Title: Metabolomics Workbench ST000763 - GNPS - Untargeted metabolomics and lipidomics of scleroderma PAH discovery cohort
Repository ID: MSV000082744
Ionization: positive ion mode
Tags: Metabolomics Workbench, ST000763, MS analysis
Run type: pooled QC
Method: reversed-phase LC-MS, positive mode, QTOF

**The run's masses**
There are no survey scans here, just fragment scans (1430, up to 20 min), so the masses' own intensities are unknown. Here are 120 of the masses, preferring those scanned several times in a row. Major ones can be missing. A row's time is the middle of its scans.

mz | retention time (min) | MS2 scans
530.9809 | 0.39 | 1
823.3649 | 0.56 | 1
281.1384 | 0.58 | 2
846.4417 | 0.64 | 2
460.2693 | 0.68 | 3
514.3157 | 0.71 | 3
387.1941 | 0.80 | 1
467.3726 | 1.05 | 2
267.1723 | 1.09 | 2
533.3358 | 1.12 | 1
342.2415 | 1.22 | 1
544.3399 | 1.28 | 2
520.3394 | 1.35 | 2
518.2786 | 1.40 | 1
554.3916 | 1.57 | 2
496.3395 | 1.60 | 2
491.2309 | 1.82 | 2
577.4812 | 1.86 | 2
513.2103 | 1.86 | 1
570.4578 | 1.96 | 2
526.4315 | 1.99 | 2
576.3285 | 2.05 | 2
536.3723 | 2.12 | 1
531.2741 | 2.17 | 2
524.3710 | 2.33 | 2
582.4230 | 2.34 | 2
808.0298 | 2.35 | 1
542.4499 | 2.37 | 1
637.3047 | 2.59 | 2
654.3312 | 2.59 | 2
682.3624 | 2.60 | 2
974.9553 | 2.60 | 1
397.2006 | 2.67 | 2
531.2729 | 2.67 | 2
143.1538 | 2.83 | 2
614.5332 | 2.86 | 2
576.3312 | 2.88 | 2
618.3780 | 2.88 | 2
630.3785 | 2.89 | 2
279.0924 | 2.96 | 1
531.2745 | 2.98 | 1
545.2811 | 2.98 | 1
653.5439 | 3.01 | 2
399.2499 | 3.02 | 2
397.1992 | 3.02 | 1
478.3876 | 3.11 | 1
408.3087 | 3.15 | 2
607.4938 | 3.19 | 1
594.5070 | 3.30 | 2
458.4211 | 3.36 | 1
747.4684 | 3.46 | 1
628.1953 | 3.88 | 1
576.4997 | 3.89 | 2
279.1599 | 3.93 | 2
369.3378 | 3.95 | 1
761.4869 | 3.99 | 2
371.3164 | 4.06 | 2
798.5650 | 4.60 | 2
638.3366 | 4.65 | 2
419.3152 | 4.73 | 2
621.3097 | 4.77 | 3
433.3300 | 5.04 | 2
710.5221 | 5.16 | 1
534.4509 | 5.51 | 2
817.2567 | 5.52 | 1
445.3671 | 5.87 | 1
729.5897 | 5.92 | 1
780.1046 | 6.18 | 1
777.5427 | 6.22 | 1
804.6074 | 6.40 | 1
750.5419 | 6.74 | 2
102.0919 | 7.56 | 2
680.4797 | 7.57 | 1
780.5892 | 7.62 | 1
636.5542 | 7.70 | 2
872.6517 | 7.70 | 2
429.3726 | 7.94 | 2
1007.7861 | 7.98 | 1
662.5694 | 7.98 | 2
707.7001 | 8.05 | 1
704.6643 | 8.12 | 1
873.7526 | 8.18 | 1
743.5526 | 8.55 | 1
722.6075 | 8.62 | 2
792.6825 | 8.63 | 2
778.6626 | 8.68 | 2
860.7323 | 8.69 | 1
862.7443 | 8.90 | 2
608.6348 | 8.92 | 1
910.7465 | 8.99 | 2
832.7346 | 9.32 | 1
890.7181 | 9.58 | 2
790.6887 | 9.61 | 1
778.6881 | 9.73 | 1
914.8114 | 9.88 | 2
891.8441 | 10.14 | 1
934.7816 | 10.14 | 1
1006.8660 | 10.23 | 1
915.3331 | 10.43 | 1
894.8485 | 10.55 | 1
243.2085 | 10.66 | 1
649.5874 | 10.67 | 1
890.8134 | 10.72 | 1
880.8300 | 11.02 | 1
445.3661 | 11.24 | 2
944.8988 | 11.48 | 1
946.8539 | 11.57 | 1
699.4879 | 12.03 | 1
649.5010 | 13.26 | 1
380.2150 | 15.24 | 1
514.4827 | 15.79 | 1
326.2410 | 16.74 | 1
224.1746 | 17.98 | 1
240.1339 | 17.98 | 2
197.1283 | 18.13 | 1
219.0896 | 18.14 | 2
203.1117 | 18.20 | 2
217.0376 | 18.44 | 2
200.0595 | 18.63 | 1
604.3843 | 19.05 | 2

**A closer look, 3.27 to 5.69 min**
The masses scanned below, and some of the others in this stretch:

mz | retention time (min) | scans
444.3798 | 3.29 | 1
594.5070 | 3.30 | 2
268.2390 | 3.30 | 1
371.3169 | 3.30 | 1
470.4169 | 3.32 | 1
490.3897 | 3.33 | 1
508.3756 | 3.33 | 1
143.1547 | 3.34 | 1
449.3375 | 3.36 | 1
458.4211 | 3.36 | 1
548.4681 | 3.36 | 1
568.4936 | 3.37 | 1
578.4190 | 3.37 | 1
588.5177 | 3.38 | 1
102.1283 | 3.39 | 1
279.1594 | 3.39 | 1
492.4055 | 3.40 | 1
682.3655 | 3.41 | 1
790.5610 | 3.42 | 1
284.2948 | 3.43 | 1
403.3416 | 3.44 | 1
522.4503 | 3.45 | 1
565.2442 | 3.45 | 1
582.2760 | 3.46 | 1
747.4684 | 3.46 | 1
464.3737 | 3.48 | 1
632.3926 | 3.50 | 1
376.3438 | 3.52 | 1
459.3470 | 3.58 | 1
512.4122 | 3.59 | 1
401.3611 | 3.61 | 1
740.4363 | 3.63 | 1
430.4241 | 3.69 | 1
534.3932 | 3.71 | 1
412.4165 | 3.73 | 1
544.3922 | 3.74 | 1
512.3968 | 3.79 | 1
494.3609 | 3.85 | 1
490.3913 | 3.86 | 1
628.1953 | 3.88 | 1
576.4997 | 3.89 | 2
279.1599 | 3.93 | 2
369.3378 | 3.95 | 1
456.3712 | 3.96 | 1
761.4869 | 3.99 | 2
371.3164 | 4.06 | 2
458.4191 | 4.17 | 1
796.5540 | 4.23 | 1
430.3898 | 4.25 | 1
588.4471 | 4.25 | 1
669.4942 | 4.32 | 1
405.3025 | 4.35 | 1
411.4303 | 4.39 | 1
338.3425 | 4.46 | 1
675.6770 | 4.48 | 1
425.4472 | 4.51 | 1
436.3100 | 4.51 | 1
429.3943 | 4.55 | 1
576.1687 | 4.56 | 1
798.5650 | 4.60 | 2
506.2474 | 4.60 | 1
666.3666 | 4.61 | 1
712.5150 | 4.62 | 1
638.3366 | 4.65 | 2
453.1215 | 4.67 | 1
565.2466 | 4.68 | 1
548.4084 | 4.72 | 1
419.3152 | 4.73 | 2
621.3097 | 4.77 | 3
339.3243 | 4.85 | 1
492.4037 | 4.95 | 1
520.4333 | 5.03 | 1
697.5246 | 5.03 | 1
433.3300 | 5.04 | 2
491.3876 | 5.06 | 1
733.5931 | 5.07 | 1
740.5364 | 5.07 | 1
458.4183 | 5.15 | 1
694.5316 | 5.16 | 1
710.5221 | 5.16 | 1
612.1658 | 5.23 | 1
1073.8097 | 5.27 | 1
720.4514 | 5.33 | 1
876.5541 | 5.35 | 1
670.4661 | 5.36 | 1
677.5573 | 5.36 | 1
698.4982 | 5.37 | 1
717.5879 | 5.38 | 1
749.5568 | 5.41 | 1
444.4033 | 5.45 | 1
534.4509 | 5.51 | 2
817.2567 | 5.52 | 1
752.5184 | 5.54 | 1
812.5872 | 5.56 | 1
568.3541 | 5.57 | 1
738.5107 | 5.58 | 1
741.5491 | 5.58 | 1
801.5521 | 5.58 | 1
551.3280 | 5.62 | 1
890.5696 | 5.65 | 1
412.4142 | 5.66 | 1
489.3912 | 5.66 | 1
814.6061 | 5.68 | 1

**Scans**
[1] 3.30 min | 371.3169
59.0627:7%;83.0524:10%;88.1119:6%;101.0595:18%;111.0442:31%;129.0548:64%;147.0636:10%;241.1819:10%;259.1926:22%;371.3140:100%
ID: Ion formula C22H43O4+; adduct and structure open. (p = 1.00). Likely class: Fatty Acyls.
Peak formulas, by exact mass:
m/z 101.0595 C5H9O2+
m/z 111.0442 C6H7O2+
m/z 129.0548 C6H9O3+
m/z 241.1819 C14H25O3+
m/z 259.1926 C14H27O4+
m/z 371.3140 C22H43O4+ (precursor)

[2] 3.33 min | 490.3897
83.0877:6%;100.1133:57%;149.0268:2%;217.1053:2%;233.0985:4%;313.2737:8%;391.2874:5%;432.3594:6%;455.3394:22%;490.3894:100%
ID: C30H52NO4+; most likely C30H51NO4 as [M+H]+. No structure assigned. (p = 0.73).
Peak formulas, by exact mass:
m/z 100.1133 C6H14N+
m/z 313.2737 C19H37O3+
m/z 391.2874 C24H39O4+ (C6H13N lost)
m/z 490.3894 C30H52NO4+ (precursor)

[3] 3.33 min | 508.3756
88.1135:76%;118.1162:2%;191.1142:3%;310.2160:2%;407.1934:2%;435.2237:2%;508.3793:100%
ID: Ion formula probably C28H55KNO4+. Another ion of the same compound would help confirm this.

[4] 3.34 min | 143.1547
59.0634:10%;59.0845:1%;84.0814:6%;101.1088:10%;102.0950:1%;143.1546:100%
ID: Ion formula probably C8H19N2+. This spectrum alone may not be enough to confirm it.

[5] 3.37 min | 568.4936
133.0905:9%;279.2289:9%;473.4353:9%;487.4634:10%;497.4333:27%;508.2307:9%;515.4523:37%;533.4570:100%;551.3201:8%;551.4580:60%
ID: Ion formula C34H66NO5+; adduct and structure open. This scan alone may not settle the call.

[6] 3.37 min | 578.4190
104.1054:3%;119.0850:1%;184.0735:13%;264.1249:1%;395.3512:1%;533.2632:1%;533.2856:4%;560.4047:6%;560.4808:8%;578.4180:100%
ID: Ion formula probably C30H61NO7P+. This scan alone may not settle the call.

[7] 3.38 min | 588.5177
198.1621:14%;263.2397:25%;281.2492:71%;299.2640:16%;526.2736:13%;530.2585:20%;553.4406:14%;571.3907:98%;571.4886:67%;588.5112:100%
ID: Ion formula C34H70NO6+; adduct and structure open. This scan alone may not settle the call.

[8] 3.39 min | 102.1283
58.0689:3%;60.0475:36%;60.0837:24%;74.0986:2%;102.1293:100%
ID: Ion formula probably C6H16N+.

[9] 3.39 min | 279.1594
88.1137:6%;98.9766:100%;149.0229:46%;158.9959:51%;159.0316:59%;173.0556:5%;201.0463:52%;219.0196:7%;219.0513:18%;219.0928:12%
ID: Ion formula probably C16H23O4+. Possibly formed in the source. Some main peaks are unassigned, so the spectrum may be mixed.

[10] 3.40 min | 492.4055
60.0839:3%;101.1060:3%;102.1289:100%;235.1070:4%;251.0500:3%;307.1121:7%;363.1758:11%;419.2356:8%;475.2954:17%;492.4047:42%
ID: By mass alone: 102.1289 C6H16N+. Ranked ion formulas (unconfirmed): C30H54NO4+, score 0.19. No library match.

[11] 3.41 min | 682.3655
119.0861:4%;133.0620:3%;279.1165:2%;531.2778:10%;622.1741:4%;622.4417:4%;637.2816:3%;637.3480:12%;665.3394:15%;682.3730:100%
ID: Neutral losses: CH3NO to 637.3480. By mass alone: 119.0861 C9H11+. Ranked ion formulas (unconfirmed): C38H50F2N3O6+, score 0.09. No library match.

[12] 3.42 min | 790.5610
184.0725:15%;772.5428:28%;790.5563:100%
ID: Ion formula C42H81NO10P+; adduct and structure open. This scan alone may not settle the call.

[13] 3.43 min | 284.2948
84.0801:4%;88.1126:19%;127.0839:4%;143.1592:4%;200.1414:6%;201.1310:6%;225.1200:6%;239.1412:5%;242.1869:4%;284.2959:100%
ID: C18H38NO+; most likely C18H37NO as [M+H]+. No structure assigned.

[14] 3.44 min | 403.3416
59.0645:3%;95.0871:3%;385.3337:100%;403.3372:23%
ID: Tentatively [3-hydroxy-2,2-bis(hydroxymethyl)propyl] octadecanoate, CCCCCCCCCCCCCCCCCC(=O)OCC(CO)(CO)CO or a related isomer (C23H46O5, [M+H]+). (p = 0.51).
Ranked candidates for C23H46O5 [M+H]+:
[3-hydroxy-2,2-bis(hydroxymethyl)propyl] octadecanoate, CCCCCCCCCCCCCCCCCC(=O)OCC(CO)(CO)CO, p=0.22
CC(CCC(C(=O)OCC(CO)(CO)CO)C(C)CC(C)(C)C)CC(C)(C)C, p=0.06
none of these, p=0.72
Peak formulas, by exact mass:
m/z 385.3337 C23H45O4+ (H2O lost)

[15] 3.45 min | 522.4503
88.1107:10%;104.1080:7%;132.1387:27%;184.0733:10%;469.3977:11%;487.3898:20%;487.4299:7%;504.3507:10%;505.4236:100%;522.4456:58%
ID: By mass alone: 132.1387 C7H18NO+, 104.1080 C5H14NO+. Ranked ion formulas (unconfirmed): C32H60NO4+, score 0.76. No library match.

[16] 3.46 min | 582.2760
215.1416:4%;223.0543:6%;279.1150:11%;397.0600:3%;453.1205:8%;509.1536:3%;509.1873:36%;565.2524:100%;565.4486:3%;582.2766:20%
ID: Ion formula probably C29H46NO7P2+. (p = 0.59).
Peak formulas, by exact mass:
m/z 279.1150 C15H20O3P+
m/z 509.1873 C25H35O7P2+ (C4H11N lost)
m/z 565.2524 C29H43O7P2+ (NH3 lost)
m/z 582.2766 C29H46NO7P2+ (precursor)

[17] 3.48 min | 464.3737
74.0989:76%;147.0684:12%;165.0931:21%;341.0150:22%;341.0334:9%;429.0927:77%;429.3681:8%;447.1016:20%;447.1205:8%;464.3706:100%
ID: Reads as siloxane background ion. (p = 0.95)

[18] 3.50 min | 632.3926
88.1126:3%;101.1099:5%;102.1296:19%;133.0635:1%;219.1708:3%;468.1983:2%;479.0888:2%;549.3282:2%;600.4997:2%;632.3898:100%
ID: By mass alone: 88.1126 C5H14N+. Formula: undetermined. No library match.

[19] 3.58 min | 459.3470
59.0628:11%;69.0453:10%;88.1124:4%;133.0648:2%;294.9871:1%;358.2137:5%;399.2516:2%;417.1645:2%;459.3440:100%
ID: By mass alone: 88.1124 C5H14N+, 69.0453 C3H5N2+. Formula: undetermined. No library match.

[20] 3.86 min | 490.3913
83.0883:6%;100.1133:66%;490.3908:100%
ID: Ion formula probably C30H52NO4+. (p = 0.87).
Peak formulas, by exact mass:
m/z 100.1133 C6H14N+
m/z 490.3908 C30H52NO4+ (precursor)

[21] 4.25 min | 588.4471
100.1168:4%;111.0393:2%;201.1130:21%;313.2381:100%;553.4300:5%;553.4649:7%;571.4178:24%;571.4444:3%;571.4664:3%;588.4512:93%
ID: Ion formula probably C32H62NO8+. (p = 0.53).
Peak formulas, by exact mass:
m/z 201.1130 C10H17O4+
m/z 313.2381 C18H33O4+
m/z 588.4512 C32H62NO8+ (precursor)

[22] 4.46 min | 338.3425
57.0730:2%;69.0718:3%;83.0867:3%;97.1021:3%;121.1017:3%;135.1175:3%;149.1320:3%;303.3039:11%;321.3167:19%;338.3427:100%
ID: Ion formula C22H44NO+; adduct and structure open. (p = 1.00).
Peak formulas, by exact mass:
m/z 83.0867 C6H11+
m/z 97.1021 C7H13+
m/z 121.1017 C9H13+
m/z 135.1175 C10H15+
m/z 149.1320 C11H17+
m/z 303.3039 C22H39+ (H2O + NH3 lost)
m/z 321.3167 C22H41O+ (NH3 lost)
m/z 338.3427 C22H44NO+ (precursor)

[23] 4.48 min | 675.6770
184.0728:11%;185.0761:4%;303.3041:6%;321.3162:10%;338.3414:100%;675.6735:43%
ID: Ion formula C44H87N2O2+; adduct and structure open. (p = 0.98).
Peak formulas, by exact mass:
m/z 303.3041 C22H39+
m/z 321.3162 C22H41O+
m/z 338.3414 C22H44NO+
m/z 675.6735 C44H87N2O2+ (precursor)

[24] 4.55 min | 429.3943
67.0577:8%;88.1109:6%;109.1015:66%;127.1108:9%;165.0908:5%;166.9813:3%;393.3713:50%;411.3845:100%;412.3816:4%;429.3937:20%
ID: C26H53O4+; most likely C26H52O4 as [M+H]+. No structure assigned. (p = 1.00). Likely class: Fatty Acyls.
Peak formulas, by exact mass:
m/z 109.1015 C8H13+
m/z 393.3713 C26H49O2+ (2 H2O lost)
m/z 411.3845 C26H51O3+ (H2O lost)
m/z 429.3937 C26H53O4+ (precursor)

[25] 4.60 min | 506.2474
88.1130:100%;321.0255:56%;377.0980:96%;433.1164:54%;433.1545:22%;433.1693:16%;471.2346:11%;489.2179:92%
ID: By mass alone: 88.1130 C5H14N+. Ranked ion formulas (unconfirmed): C26H34F2N3O5+, score 0.35. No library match.

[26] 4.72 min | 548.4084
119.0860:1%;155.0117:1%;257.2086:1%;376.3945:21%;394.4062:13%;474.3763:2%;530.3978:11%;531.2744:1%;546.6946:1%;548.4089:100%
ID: Level 4: C36H54NO3+.
Peak formulas, by exact mass:
m/z 119.0860 C9H11+
m/z 474.3763 C33H48NO+ (C3H6O2 lost)
m/z 530.3978 C36H52NO2+ (H2O lost)
m/z 548.4089 C36H54NO3+ (precursor)

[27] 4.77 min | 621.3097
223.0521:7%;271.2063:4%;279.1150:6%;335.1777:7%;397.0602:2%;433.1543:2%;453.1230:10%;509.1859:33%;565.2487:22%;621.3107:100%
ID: C33H51O7P2+; most likely C33H50O7P2 as [M+H]+. No structure assigned. (p = 0.94).
Peak formulas, by exact mass:
m/z 223.0521 C11H12O3P+
m/z 271.2063 C19H27O+
m/z 279.1150 C15H20O3P+
m/z 397.0602 C17H19O7P2+
m/z 433.1543 C19H31O7P2+
m/z 453.1230 C21H27O7P2+
m/z 509.1859 C25H35O7P2+
m/z 565.2487 C29H43O7P2+ (C4H8 lost)
m/z 621.3107 C33H51O7P2+ (precursor)

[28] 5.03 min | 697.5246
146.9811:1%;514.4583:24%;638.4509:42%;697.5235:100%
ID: Lipid SM 32:1;O2 (C37H75N2O6P, [M+Na]+); chains and positions are not fixed. (p = 0.96).
Peak formulas, by exact mass:
m/z 638.4509 C34H66NNaO6P+ (C3H9N lost)
m/z 697.5235 C37H75N2NaO6P+ (precursor)

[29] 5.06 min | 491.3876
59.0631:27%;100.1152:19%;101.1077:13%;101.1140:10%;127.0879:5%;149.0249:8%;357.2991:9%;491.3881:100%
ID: By mass alone: 127.0879 C6H11N2O+, 101.1077 C5H13N2+. Formula: undetermined. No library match.

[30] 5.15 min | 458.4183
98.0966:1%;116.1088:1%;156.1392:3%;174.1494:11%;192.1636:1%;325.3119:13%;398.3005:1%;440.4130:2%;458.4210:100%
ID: C27H56NO4+; most likely C27H55NO4 as [M+H]+. No structure assigned. (p = 0.94). Likely class: Fatty Acyls.
Ranked candidates for C27H55NO4 [M+H]+:
CCCCCCCCCCCCCCCCCC(=O)OC(C)CN(CC(C)O)CC(C)O (in silico), p=0.10
none of these, p=0.90
Peak formulas, by exact mass:
m/z 98.0966 C6H12N+
m/z 156.1392 C9H18NO+
m/z 174.1494 C9H20NO2+
m/z 325.3119 C21H41O2+
m/z 440.4130 C27H54NO3+ (H2O lost)
m/z 458.4210 C27H56NO4+ (precursor)

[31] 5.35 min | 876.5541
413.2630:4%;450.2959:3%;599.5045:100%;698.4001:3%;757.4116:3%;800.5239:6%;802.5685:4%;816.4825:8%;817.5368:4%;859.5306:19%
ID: [M+NH4]+ of PI 36:4, C45H79O13P (rule-based lipid annotation).
Peak formulas, by exact mass:
m/z 599.5045 C39H67O4+
m/z 859.5306 C45H80O13P+ (NH3 lost)

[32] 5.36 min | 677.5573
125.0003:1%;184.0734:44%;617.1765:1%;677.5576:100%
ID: [M+H]+ of SM 32:0;O2, C37H77N2O6P (rule-based lipid annotation).
Peak formulas, by exact mass:
m/z 184.0734 C5H15NO4P+
m/z 677.5576 C37H78N2O6P+ (precursor)

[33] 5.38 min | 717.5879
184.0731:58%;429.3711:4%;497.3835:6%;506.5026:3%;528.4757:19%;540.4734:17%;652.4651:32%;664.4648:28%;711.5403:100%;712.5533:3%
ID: Lipid: SM 35:1;O2 (C40H81N2O6P, [M+H]+).
Peak formulas, by exact mass:
m/z 184.0731 C5H15NO4P+

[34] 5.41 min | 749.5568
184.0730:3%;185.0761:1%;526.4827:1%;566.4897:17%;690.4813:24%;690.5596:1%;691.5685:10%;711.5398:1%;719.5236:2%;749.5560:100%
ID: C41H79N2NaO6P+; most likely C41H79N2O6P as [M+Na]+. No structure assigned. (p = 0.98). Likely class: Sphingolipids.
Peak formulas, by exact mass:
m/z 690.4813 C38H70NNaO6P+ (C3H9N lost)
m/z 690.5596 C40H78NNaO4P+ (CHNO2 lost)
m/z 711.5398 C38H77N2NaO6P+ (C3H2 lost)
m/z 749.5560 C41H79N2NaO6P+ (precursor)

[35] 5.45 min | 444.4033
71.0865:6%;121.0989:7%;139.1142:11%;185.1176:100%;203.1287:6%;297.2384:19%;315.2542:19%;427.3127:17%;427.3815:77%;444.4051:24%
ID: C26H54NO4+; most likely C26H50O4 as [M+NH4]+. No structure assigned. (p = 0.99).
Peak formulas, by exact mass:
m/z 71.0865 C5H11+
m/z 185.1176 C10H17O3+
m/z 203.1287 C10H19O4+
m/z 315.2542 C18H35O4+
m/z 427.3815 C26H51O4+ (NH3 lost)
m/z 444.4051 C26H54NO4+ (precursor)

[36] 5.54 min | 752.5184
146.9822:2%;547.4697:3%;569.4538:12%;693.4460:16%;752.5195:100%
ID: C40H76NNaO8P+; most likely C40H76NO8P as [M+Na]+. No structure assigned. (p = 0.98).
Peak formulas, by exact mass:
m/z 146.9822 C2H5NaO4P+
m/z 547.4697 C33H64NaO4+
m/z 693.4460 C37H67NaO8P+ (C3H9N lost)
m/z 752.5195 C40H76NNaO8P+ (precursor)

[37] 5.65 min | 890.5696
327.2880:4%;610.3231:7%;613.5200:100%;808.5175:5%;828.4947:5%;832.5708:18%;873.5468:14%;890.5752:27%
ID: [M+NH4]+ of PI 37:4, C46H81O13P (rule-based lipid annotation).
Peak formulas, by exact mass:
m/z 613.5200 C40H69O4+
m/z 808.5175 C44H75NO10P+
m/z 832.5708 C44H83NO11P+ (C2H2O2 lost)
m/z 873.5468 C46H82O13P+ (NH3 lost)
m/z 890.5752 C46H85NO13P+ (precursor)

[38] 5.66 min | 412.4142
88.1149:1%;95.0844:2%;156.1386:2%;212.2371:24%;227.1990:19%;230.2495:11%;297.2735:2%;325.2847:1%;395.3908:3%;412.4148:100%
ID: C26H54NO2+; most likely C26H53NO2 as [M+H]+. No structure assigned. (p = 0.99).
Ranked candidates for C26H53NO2 [M+H]+:
CCCCCCCCCCCCNCCOC(=O)CCCCCCCCCCC (in silico), p=0.14
none of these, p=0.86
Peak formulas, by exact mass:
m/z 156.1386 C9H18NO+
m/z 212.2371 C14H30N+
m/z 230.2495 C14H32NO+
m/z 395.3908 C26H51O2+ (NH3 lost)
m/z 412.4148 C26H54NO2+ (precursor)

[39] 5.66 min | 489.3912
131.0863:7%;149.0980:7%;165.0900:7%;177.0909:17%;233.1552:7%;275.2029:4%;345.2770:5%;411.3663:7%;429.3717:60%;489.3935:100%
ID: Ion formula C31H53O4+; adduct and structure open. (p = 0.98).
Peak formulas, by exact mass:
m/z 131.0863 C10H11+
m/z 177.0909 C11H13O2+
m/z 233.1552 C15H21O2+
m/z 275.2029 C18H27O2+
m/z 411.3663 C29H47O+ (C2H6O3 lost)
m/z 429.3717 C29H49O2+ (C2H4O2 lost)
m/z 489.3935 C31H53O4+ (precursor)

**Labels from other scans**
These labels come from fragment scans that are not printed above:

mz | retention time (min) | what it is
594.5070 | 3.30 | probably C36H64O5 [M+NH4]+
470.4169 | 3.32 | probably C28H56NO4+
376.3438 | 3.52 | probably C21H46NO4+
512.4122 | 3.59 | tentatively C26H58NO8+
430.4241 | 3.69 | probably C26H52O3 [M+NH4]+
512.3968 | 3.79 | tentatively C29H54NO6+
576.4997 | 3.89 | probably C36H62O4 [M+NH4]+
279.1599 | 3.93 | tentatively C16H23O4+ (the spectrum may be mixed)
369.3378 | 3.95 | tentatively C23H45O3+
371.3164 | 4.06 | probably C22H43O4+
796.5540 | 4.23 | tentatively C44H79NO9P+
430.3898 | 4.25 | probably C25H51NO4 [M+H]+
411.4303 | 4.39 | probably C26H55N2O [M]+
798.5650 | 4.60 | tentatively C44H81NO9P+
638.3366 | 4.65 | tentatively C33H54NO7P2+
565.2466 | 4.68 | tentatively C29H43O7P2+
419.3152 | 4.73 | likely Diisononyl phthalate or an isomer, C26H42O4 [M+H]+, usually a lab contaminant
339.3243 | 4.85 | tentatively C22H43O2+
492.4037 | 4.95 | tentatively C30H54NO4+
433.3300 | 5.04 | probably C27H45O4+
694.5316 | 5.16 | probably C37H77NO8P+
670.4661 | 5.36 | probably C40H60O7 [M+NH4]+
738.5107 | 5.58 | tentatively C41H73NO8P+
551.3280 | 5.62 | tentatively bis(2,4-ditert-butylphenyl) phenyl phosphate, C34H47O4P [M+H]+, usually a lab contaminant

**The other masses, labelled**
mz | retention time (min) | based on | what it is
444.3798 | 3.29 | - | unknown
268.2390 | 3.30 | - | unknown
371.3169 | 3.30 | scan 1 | C22H43O4+
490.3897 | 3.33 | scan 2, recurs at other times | probably C30H51NO4 [M+H]+ (perhaps background, or a peak's tail)
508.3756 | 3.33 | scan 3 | tentatively C28H55KNO4+
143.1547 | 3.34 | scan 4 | tentatively C8H19N2+
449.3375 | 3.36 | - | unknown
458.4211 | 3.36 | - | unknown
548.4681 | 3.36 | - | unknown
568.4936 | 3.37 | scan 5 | probably C34H66NO5+
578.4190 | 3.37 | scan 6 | tentatively C30H61NO7P+
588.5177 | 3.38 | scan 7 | probably C34H70NO6+
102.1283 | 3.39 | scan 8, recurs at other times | tentatively C6H16N+ (perhaps background, or a peak's tail)
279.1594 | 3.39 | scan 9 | tentatively C16H23O4+ (the spectrum may be mixed)
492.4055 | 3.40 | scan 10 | unknown
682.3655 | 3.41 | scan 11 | unknown
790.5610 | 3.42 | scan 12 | probably C42H81NO10P+
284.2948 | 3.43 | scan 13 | probably C18H37NO [M+H]+
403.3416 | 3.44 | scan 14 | tentatively [3-hydroxy-2,2-bis(hydroxymethyl)propyl] octadecanoate or an isomer, C23H46O5 [M+H]+, usually a lab contaminant
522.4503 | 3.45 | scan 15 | unknown
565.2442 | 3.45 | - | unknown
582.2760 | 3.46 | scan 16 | tentatively C29H46NO7P2+
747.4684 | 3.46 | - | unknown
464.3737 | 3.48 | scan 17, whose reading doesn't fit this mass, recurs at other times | unknown (perhaps background, or a peak's tail)
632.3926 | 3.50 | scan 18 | unknown
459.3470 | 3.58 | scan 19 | unknown
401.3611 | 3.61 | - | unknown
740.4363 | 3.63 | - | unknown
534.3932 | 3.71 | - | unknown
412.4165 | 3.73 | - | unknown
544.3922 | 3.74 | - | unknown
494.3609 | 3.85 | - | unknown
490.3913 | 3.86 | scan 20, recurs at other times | tentatively C30H52NO4+ (perhaps background, or a peak's tail)
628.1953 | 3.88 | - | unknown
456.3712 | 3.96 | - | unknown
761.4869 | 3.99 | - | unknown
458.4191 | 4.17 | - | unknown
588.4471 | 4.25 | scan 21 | tentatively C32H62NO8+
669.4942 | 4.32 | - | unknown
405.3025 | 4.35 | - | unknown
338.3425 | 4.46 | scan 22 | C22H44NO+
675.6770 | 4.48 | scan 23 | C44H87N2O2+
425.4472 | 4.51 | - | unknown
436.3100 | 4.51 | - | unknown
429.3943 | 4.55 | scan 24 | probably C26H52O4 [M+H]+
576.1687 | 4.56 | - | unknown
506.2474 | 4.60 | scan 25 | unknown
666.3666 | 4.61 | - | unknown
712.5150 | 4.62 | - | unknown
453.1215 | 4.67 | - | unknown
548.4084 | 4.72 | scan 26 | C36H54NO3+
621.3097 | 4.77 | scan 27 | probably C33H50O7P2 [M+H]+
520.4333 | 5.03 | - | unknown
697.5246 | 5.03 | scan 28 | SM 32:1;O2, C37H75N2O6P [M+Na]+
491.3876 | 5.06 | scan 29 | unknown
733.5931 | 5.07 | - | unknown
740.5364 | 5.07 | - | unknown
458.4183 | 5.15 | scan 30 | probably C27H55NO4 [M+H]+
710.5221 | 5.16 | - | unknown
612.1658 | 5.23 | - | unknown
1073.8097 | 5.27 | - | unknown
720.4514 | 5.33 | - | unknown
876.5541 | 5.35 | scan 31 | PI 36:4, C45H79O13P [M+NH4]+
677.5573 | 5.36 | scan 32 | SM 32:0;O2, C37H77N2O6P [M+H]+
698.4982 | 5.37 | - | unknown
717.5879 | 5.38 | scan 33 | SM 35:1;O2, C40H81N2O6P [M+H]+
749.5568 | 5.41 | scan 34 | probably C41H79N2O6P [M+Na]+
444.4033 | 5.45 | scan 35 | probably C26H50O4 [M+NH4]+
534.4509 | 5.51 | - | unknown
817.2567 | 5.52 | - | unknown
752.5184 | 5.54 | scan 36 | probably C40H76NO8P [M+Na]+
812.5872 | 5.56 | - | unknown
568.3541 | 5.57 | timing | probably [M+NH4]+ of the molecule that gives 551.3280 (tentatively bis(2,4-ditert-butylphenyl) phenyl phosphate), usually a lab contaminant
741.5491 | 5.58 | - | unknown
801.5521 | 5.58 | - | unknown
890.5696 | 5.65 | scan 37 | PI 37:4, C46H81O13P [M+NH4]+
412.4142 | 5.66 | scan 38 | probably C26H53NO2 [M+H]+
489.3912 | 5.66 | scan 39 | C31H53O4+
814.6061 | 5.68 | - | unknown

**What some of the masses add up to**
- At 5.62 min, 2 masses probably come from one molecule, tentatively bis(2,4-ditert-butylphenyl) phenyl phosphate (C34H47O4P), usually a lab contaminant: 551.3280 [M+H]+ and 568.3541 [M+NH4]+.